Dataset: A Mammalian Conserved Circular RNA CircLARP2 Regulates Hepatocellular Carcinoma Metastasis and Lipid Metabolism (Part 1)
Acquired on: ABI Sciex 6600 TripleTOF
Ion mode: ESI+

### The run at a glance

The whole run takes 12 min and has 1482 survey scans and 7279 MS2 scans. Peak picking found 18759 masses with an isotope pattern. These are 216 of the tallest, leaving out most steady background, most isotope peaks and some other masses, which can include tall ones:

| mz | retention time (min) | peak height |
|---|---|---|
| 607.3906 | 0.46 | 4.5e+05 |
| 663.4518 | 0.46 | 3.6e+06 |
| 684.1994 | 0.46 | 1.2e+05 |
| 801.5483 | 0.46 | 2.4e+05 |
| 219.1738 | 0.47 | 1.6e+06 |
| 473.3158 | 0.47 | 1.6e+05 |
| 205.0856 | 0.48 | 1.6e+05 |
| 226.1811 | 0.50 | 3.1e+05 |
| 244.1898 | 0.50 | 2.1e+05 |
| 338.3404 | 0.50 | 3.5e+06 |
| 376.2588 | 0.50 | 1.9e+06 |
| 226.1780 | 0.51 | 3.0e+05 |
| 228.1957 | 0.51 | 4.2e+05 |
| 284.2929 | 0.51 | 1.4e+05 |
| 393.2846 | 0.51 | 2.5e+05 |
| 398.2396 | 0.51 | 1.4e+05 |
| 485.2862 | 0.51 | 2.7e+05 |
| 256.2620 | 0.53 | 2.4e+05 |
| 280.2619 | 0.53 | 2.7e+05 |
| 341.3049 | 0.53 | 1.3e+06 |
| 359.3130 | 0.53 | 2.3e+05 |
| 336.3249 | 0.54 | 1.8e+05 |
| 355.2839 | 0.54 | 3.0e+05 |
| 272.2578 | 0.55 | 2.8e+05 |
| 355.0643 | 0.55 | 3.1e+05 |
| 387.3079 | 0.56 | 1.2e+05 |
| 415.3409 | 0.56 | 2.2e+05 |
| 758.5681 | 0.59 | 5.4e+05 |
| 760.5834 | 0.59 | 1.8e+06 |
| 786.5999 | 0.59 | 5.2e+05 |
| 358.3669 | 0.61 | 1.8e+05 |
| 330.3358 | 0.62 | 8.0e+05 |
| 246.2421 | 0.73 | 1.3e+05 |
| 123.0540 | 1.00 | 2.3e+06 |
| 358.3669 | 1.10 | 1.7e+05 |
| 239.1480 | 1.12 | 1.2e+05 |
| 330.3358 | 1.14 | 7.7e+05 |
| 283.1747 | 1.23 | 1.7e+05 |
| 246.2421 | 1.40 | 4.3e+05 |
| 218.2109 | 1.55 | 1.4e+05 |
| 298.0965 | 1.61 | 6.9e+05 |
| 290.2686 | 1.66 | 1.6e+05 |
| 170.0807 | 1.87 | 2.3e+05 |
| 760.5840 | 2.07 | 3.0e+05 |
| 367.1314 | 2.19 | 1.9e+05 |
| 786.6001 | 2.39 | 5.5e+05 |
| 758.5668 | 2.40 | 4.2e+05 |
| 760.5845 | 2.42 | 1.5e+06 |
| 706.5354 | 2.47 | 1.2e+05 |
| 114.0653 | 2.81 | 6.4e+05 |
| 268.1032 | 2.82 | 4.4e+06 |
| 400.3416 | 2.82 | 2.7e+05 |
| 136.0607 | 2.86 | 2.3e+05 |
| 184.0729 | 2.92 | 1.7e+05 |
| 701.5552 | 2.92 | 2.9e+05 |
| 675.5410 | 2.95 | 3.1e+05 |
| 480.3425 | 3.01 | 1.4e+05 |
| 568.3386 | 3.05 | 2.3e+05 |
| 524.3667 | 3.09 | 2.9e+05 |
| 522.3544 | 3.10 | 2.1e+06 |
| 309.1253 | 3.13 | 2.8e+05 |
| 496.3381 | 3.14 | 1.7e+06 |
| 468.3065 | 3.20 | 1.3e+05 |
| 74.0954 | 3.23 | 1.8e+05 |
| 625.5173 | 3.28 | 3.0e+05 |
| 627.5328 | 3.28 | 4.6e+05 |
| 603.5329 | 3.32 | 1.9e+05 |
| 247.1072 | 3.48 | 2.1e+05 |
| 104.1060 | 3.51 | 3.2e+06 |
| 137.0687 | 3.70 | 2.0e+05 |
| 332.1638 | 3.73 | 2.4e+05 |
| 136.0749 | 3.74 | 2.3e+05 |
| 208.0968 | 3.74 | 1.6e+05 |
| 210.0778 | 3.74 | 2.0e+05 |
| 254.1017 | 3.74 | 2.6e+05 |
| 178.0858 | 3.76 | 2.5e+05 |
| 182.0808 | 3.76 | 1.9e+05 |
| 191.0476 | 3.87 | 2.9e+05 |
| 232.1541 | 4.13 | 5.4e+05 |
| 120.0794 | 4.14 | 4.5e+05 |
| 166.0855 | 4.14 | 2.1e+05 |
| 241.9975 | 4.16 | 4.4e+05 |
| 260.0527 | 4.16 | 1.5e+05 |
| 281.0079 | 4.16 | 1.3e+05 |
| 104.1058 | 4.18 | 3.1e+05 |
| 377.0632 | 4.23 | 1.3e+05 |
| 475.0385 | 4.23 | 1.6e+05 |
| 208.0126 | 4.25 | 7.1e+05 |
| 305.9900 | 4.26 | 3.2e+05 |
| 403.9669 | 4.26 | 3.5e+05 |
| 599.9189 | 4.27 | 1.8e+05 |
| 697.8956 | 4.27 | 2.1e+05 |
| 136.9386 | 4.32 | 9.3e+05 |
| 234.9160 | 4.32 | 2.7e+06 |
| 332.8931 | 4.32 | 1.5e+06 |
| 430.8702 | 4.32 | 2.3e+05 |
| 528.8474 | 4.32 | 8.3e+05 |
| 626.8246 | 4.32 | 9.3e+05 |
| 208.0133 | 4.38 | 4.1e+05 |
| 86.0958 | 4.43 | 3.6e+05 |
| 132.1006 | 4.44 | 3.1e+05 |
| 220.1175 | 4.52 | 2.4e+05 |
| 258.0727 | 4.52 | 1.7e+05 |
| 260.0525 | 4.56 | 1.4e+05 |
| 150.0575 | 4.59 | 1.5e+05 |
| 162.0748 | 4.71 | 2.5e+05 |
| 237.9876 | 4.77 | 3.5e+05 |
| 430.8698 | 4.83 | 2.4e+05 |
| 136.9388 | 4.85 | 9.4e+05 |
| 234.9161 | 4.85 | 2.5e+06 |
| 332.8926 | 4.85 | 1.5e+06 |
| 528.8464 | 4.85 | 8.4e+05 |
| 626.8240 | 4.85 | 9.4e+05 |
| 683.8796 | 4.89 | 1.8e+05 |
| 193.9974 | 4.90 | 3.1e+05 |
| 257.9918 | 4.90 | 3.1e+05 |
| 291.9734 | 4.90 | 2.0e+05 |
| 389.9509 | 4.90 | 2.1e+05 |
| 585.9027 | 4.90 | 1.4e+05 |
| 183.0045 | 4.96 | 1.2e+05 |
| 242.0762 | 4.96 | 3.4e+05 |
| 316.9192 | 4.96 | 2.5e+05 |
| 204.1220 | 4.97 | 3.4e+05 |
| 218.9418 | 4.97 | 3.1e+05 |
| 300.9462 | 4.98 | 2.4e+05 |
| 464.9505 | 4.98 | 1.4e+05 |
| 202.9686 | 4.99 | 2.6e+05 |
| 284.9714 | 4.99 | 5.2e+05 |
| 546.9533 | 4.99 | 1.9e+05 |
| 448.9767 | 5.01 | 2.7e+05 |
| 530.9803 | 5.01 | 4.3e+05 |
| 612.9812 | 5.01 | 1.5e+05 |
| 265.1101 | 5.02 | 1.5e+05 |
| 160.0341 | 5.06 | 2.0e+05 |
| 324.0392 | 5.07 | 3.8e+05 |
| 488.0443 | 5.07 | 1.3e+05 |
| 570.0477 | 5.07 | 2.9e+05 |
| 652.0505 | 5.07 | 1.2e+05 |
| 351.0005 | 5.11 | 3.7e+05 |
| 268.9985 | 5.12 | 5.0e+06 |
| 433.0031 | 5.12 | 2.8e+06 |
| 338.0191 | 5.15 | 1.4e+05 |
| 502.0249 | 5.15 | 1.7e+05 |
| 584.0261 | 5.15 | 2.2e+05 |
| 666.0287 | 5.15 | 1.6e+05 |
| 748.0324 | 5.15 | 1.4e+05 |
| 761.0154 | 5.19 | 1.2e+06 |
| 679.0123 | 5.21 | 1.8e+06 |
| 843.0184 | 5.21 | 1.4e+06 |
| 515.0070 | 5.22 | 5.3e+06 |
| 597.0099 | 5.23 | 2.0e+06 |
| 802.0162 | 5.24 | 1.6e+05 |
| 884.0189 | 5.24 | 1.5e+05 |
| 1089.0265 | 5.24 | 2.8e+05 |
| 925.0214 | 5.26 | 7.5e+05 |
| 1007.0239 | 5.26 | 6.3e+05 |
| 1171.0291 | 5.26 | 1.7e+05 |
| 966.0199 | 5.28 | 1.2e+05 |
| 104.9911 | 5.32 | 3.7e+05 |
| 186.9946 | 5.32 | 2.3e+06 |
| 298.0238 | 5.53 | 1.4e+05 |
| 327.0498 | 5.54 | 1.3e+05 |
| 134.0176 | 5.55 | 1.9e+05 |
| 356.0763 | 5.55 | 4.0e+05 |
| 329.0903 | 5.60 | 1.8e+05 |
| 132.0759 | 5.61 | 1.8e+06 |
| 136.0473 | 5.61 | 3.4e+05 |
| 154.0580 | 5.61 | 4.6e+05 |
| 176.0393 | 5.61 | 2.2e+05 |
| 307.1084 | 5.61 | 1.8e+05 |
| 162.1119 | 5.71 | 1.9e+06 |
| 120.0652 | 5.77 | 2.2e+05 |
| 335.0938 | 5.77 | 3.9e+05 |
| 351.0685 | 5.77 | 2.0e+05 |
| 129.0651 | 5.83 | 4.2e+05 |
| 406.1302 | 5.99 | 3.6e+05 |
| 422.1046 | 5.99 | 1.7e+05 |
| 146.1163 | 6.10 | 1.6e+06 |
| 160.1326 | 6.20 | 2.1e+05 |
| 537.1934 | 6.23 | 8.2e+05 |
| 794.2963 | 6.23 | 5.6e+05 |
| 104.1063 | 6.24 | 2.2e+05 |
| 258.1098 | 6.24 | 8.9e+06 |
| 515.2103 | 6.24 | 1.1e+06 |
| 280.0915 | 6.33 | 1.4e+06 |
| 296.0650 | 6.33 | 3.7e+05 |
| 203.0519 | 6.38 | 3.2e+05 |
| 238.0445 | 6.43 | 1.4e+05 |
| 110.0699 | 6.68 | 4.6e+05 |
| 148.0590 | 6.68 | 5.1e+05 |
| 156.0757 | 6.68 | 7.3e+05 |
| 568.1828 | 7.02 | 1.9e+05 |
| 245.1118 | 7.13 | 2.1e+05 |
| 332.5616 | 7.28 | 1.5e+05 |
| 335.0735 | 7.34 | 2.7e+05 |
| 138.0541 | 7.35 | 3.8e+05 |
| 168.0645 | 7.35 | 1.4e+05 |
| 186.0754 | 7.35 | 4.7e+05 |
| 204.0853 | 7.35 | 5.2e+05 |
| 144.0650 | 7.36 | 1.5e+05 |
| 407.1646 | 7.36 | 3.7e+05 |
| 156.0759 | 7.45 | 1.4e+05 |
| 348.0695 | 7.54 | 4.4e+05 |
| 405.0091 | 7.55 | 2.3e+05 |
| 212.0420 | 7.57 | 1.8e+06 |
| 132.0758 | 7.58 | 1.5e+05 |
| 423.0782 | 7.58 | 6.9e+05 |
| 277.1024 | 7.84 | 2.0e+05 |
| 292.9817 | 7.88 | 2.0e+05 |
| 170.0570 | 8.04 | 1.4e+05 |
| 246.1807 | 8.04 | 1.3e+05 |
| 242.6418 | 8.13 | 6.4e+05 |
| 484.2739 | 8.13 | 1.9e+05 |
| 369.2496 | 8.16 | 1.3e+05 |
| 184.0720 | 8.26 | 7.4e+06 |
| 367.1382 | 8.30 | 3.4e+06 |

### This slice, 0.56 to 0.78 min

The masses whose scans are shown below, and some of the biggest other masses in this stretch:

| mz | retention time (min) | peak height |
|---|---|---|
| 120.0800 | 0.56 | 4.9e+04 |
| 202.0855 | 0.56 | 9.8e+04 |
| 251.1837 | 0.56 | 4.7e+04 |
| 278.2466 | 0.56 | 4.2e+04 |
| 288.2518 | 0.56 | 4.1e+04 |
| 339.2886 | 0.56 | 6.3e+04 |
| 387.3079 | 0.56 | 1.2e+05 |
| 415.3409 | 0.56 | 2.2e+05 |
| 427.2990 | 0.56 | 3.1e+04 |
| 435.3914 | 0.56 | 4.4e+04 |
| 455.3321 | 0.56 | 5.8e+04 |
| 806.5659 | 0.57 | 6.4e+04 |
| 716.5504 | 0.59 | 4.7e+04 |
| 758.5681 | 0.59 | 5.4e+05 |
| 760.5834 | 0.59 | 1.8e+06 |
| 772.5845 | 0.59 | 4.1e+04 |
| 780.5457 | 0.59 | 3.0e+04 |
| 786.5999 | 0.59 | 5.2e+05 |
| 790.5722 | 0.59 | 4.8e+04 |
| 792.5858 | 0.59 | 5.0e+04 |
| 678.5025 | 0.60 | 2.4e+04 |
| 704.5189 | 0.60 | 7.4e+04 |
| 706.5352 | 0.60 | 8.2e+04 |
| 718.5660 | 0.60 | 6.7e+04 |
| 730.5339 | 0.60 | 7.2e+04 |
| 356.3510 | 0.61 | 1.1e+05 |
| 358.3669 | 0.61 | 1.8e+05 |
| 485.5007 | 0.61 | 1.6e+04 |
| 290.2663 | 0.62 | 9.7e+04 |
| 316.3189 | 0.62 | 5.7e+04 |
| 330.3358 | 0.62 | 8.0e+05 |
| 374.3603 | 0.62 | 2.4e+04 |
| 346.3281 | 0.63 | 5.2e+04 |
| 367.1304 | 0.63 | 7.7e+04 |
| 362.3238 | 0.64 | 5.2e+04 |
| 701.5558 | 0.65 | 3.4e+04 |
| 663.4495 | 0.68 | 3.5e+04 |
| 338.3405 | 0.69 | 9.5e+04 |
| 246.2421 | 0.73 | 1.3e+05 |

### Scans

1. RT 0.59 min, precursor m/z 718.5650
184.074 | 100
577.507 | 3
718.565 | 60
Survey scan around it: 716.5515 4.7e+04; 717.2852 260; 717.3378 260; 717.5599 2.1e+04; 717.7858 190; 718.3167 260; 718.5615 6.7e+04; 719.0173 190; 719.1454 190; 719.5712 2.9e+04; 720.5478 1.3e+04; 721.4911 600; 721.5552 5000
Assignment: Likely the lipid PC O-32:2 (C40H78NO7P, [M+H]+). What was isolated is the M+2 isotope of that ion. (p = 0.81)

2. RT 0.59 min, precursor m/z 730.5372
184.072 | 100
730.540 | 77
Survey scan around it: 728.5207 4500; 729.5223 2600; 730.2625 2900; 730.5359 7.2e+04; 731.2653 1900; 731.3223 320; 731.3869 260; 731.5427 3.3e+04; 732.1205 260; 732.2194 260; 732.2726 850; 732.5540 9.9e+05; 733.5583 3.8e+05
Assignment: Likely formula C40H76NO8P ([M+H]+, ion C40H77NO8P+). (p = 0.92). Class: Glycerophospholipids. A better scan would help confirm this.
Peak assignments: 184.072: C5H15NO4P+ | 730.540: C40H77NO8P+ (precursor)

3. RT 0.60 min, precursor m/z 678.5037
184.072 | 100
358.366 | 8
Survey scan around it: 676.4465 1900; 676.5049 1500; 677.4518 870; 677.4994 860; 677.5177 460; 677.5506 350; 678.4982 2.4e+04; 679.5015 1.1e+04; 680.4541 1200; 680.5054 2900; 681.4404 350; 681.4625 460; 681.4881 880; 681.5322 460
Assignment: Likely formula C36H72NO8P ([M+H]+, ion C36H73NO8P+). (p = 0.84).
Peak assignments: 184.072: C5H15NO4P+ | 358.366: C22H48NO2+

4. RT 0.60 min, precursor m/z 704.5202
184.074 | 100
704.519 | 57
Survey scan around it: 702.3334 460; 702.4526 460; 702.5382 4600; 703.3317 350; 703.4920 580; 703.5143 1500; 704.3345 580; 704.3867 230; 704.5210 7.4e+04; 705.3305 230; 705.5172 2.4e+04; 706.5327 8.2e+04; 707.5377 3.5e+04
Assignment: Likely formula C38H74NO8P ([M+H]+, ion C38H75NO8P+). (p = 0.93) Class: Glycerophospholipids. A better scan would help confirm this.

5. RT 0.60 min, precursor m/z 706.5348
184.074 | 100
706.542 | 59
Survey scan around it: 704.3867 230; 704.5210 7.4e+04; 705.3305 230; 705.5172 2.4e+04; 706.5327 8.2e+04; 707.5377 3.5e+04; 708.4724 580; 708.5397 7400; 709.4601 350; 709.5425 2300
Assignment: Likely the lipid PC 30:0 (C38H76NO8P, [M+H]+). (p = 0.81)

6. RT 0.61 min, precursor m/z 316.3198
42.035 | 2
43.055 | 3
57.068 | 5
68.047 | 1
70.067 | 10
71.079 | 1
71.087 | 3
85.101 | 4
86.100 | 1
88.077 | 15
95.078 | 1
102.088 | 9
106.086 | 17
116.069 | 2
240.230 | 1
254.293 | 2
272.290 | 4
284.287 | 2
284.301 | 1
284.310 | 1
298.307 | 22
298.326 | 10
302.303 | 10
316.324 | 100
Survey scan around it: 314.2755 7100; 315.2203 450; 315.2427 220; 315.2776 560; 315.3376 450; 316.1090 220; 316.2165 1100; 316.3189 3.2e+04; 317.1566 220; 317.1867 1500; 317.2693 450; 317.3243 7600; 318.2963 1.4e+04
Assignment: Fragments with one fitting formula: 106.086 C4H12NO2+, 85.101 C6H13+, 71.087 C5H11+, 43.055 C3H7+, 42.035 C2H4N+. Formula: undetermined. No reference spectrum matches.

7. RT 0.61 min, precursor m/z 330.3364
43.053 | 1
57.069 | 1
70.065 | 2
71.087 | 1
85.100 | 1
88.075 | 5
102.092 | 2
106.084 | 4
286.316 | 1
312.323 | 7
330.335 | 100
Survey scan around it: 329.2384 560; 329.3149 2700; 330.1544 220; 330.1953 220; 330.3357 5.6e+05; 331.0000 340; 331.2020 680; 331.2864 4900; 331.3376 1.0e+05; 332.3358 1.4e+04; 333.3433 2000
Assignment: The ion is C20H44NO2+. (p = 1.00).
Peak assignments: 43.053: C3H7+ | 57.069: C4H9+ | 71.087: C5H11+ | 85.100: C6H13+ | 312.323: C20H42NO+ (loss of H2O) | 330.335: C20H44NO2+ (precursor)

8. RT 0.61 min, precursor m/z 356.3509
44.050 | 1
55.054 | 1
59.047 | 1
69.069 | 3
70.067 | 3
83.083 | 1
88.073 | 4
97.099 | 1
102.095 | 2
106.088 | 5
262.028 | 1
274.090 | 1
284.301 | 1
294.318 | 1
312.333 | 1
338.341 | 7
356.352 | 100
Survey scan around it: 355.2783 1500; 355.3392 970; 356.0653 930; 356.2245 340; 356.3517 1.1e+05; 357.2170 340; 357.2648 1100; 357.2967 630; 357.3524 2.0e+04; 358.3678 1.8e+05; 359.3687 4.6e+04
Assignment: Best ion formula, uncertain: C22H46NO2+. This ion alone may not settle the call.

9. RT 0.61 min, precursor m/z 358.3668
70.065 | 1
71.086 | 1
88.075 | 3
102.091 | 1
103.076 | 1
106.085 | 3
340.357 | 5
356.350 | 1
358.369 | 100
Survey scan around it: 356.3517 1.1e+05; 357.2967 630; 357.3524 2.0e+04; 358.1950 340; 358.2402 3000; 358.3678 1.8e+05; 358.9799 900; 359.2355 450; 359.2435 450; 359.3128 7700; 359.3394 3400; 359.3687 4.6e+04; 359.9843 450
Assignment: The ion is C22H48NO2+. (p = 1.00).
Peak assignments: 71.086: C5H11+ | 103.076: C5H11O2+ | 340.357: C22H46NO+ (loss of H2O) | 358.369: C22H48NO2+ (precursor)

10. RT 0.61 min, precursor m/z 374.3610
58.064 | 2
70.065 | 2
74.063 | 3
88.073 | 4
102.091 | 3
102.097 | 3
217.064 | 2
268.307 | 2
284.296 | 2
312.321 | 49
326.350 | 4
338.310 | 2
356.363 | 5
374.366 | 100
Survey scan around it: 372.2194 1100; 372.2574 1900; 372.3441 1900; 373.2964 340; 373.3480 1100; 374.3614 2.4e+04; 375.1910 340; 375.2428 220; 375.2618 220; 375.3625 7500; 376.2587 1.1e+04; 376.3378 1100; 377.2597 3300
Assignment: The ion is C22H48NO3+. This ion alone may not settle the call.

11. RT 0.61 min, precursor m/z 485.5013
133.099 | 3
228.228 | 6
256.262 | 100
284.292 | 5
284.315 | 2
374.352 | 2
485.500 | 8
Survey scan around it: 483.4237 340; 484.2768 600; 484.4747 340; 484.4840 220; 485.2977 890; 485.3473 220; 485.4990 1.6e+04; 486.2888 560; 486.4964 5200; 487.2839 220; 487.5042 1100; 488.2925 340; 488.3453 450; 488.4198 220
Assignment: Tentative formulas, best first: C30H65N2O2+ 0.11. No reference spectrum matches.

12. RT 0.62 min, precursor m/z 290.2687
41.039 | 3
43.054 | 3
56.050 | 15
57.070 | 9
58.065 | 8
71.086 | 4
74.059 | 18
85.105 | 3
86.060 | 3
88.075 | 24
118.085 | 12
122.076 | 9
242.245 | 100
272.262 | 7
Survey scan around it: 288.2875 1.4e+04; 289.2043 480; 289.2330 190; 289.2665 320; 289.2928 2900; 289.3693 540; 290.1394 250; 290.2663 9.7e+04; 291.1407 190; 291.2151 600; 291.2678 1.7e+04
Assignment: The ion is C16H36NO3+.

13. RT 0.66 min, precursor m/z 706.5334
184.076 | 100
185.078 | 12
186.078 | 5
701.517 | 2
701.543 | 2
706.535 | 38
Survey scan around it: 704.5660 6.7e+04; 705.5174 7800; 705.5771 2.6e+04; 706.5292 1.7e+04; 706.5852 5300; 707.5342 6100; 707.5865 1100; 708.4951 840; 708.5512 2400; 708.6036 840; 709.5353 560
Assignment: Best ion formula, uncertain: C38H75NO8P+. What was isolated is the M+2 isotope of that ion. (p = 0.50)

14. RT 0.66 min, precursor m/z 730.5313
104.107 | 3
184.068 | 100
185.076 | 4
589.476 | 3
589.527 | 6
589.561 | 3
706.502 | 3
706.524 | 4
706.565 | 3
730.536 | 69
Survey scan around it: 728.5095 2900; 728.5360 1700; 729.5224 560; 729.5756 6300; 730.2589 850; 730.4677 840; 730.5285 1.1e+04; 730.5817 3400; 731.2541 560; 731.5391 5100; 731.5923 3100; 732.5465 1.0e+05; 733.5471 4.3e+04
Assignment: The ion is C40H77NO8P+. A better scan would help confirm this. Some main peaks are unassigned, so the spectrum may be mixed.

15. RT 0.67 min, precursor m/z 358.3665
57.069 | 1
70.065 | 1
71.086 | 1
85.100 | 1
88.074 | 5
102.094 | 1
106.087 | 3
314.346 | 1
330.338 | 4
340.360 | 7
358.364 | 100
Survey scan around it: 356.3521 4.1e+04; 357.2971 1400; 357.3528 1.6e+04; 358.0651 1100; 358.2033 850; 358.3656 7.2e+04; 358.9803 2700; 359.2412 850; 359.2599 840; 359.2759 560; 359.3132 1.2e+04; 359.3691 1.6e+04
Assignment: Precursor loses C2H4 to 330.338. Fragments with one fitting formula: 106.087 C4H12NO2+, 85.100 C6H13+, 71.086 C5H11+, 70.065 C4H8N+, 57.069 C4H9+. Formula: undetermined. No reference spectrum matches.

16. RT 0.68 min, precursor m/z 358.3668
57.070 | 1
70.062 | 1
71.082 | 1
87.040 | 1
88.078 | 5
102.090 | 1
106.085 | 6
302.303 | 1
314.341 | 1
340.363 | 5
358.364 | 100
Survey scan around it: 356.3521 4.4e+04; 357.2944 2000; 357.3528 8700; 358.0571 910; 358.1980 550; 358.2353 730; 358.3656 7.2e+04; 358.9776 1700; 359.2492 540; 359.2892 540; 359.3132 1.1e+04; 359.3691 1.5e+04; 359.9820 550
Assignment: Precursor loses C4H8 to 302.303. Fragments with one fitting formula: 106.085 C4H12NO2+, 57.070 C4H9+. Formula: undetermined. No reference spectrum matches.

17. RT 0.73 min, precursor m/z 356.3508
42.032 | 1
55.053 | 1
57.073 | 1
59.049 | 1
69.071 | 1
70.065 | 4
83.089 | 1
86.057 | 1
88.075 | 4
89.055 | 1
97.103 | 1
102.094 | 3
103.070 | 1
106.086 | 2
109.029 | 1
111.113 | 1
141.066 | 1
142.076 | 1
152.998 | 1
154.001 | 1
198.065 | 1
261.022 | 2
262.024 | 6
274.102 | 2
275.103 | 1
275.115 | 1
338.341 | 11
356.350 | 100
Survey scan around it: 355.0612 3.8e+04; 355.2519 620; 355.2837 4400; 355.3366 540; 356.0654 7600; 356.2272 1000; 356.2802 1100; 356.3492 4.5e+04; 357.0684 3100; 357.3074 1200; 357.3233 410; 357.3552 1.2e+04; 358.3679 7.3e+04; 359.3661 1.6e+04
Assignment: Best ion formula, uncertain: C22H46NO2+. (p = 0.60).
Possible structures for C22H45NO2 [M+H]+ (probability): n-oleyldiethanolamine, CCCCCCCCC=CCCCCCCCCN(CCO)CCO (0.28) | none of these (0.72)
Peak assignments: 42.032: C2H4N+ | 55.053: C4H7+ | 59.049: C3H7O+ | 69.071: C5H9+ | 70.065: C4H8N+ | 88.075: C4H10NO+ | 106.086: C4H12NO2+ | 338.341: C22H44NO+ (loss of H2O) | 356.350: C22H46NO2+ (precursor)

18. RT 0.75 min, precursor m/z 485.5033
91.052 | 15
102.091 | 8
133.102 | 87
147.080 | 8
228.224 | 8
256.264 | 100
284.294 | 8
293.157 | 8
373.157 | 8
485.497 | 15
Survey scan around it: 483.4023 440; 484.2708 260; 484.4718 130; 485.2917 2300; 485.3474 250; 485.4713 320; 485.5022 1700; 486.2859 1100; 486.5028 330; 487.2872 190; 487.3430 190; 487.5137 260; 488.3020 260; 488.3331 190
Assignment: Tentative formulas, best first: C30H65N2O2+ 0.81. Top candidate: [M+H]+ of C30H64N2O2. Assuming C30H65N2O2+: peaks explained: 284.294 C18H38NO+, 256.264 C16H34NO+, 133.102 C10H13+, 102.091 C5H12NO+. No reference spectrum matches. The spectrum may be mixed.

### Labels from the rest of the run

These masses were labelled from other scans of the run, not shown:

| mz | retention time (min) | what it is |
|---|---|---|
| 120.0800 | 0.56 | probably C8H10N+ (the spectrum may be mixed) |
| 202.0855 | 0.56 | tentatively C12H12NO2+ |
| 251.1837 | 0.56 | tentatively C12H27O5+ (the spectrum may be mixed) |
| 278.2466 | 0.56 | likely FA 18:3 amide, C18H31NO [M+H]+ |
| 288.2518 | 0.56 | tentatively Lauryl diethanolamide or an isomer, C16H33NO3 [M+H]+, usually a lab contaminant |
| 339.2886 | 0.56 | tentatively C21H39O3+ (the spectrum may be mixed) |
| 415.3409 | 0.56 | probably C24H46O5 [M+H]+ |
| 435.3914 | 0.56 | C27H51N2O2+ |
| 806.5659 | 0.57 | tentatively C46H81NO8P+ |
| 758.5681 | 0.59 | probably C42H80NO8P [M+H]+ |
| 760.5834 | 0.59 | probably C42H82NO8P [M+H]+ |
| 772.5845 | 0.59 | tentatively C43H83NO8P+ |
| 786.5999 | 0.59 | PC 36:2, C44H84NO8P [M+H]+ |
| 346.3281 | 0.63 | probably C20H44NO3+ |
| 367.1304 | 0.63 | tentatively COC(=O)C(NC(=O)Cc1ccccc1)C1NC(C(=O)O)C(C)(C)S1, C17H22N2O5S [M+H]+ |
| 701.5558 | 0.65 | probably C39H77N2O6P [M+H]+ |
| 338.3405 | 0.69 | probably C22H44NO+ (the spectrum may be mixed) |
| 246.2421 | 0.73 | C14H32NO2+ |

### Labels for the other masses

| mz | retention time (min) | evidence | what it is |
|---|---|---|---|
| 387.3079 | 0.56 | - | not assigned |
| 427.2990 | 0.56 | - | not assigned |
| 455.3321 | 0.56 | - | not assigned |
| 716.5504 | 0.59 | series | probably an ethoxylated polymer, in a series 44.026 Da apart in neutral mass |
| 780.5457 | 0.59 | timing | probably [M+Na]+ of the molecule that gives 758.5681 (C42H80NO8P) |
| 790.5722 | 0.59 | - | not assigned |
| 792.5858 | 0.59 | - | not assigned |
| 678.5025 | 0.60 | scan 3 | probably C36H72NO8P [M+H]+ |
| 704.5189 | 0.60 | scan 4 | probably C38H74NO8P [M+H]+ |
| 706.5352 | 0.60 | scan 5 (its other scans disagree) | likely PC 30:0, C38H76NO8P [M+H]+ |
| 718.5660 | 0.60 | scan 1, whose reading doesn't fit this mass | not assigned |
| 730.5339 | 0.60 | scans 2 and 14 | probably C40H76NO8P [M+H]+ |
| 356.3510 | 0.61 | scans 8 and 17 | tentatively C22H46NO2+ |
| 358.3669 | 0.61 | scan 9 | C22H48NO2+ |
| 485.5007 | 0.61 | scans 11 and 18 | not assigned |
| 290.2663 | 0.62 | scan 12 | probably C16H36NO3+ |
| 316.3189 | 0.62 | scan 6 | not assigned |
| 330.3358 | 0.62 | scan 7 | C20H44NO2+ |
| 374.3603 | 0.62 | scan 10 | probably C22H48NO3+ |
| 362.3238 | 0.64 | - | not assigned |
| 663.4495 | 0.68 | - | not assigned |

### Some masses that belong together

- At 0.59 min, 2 masses probably come from one molecule, C42H80NO8P: 758.5681 [M+H]+ and 780.5457 [M+Na]+.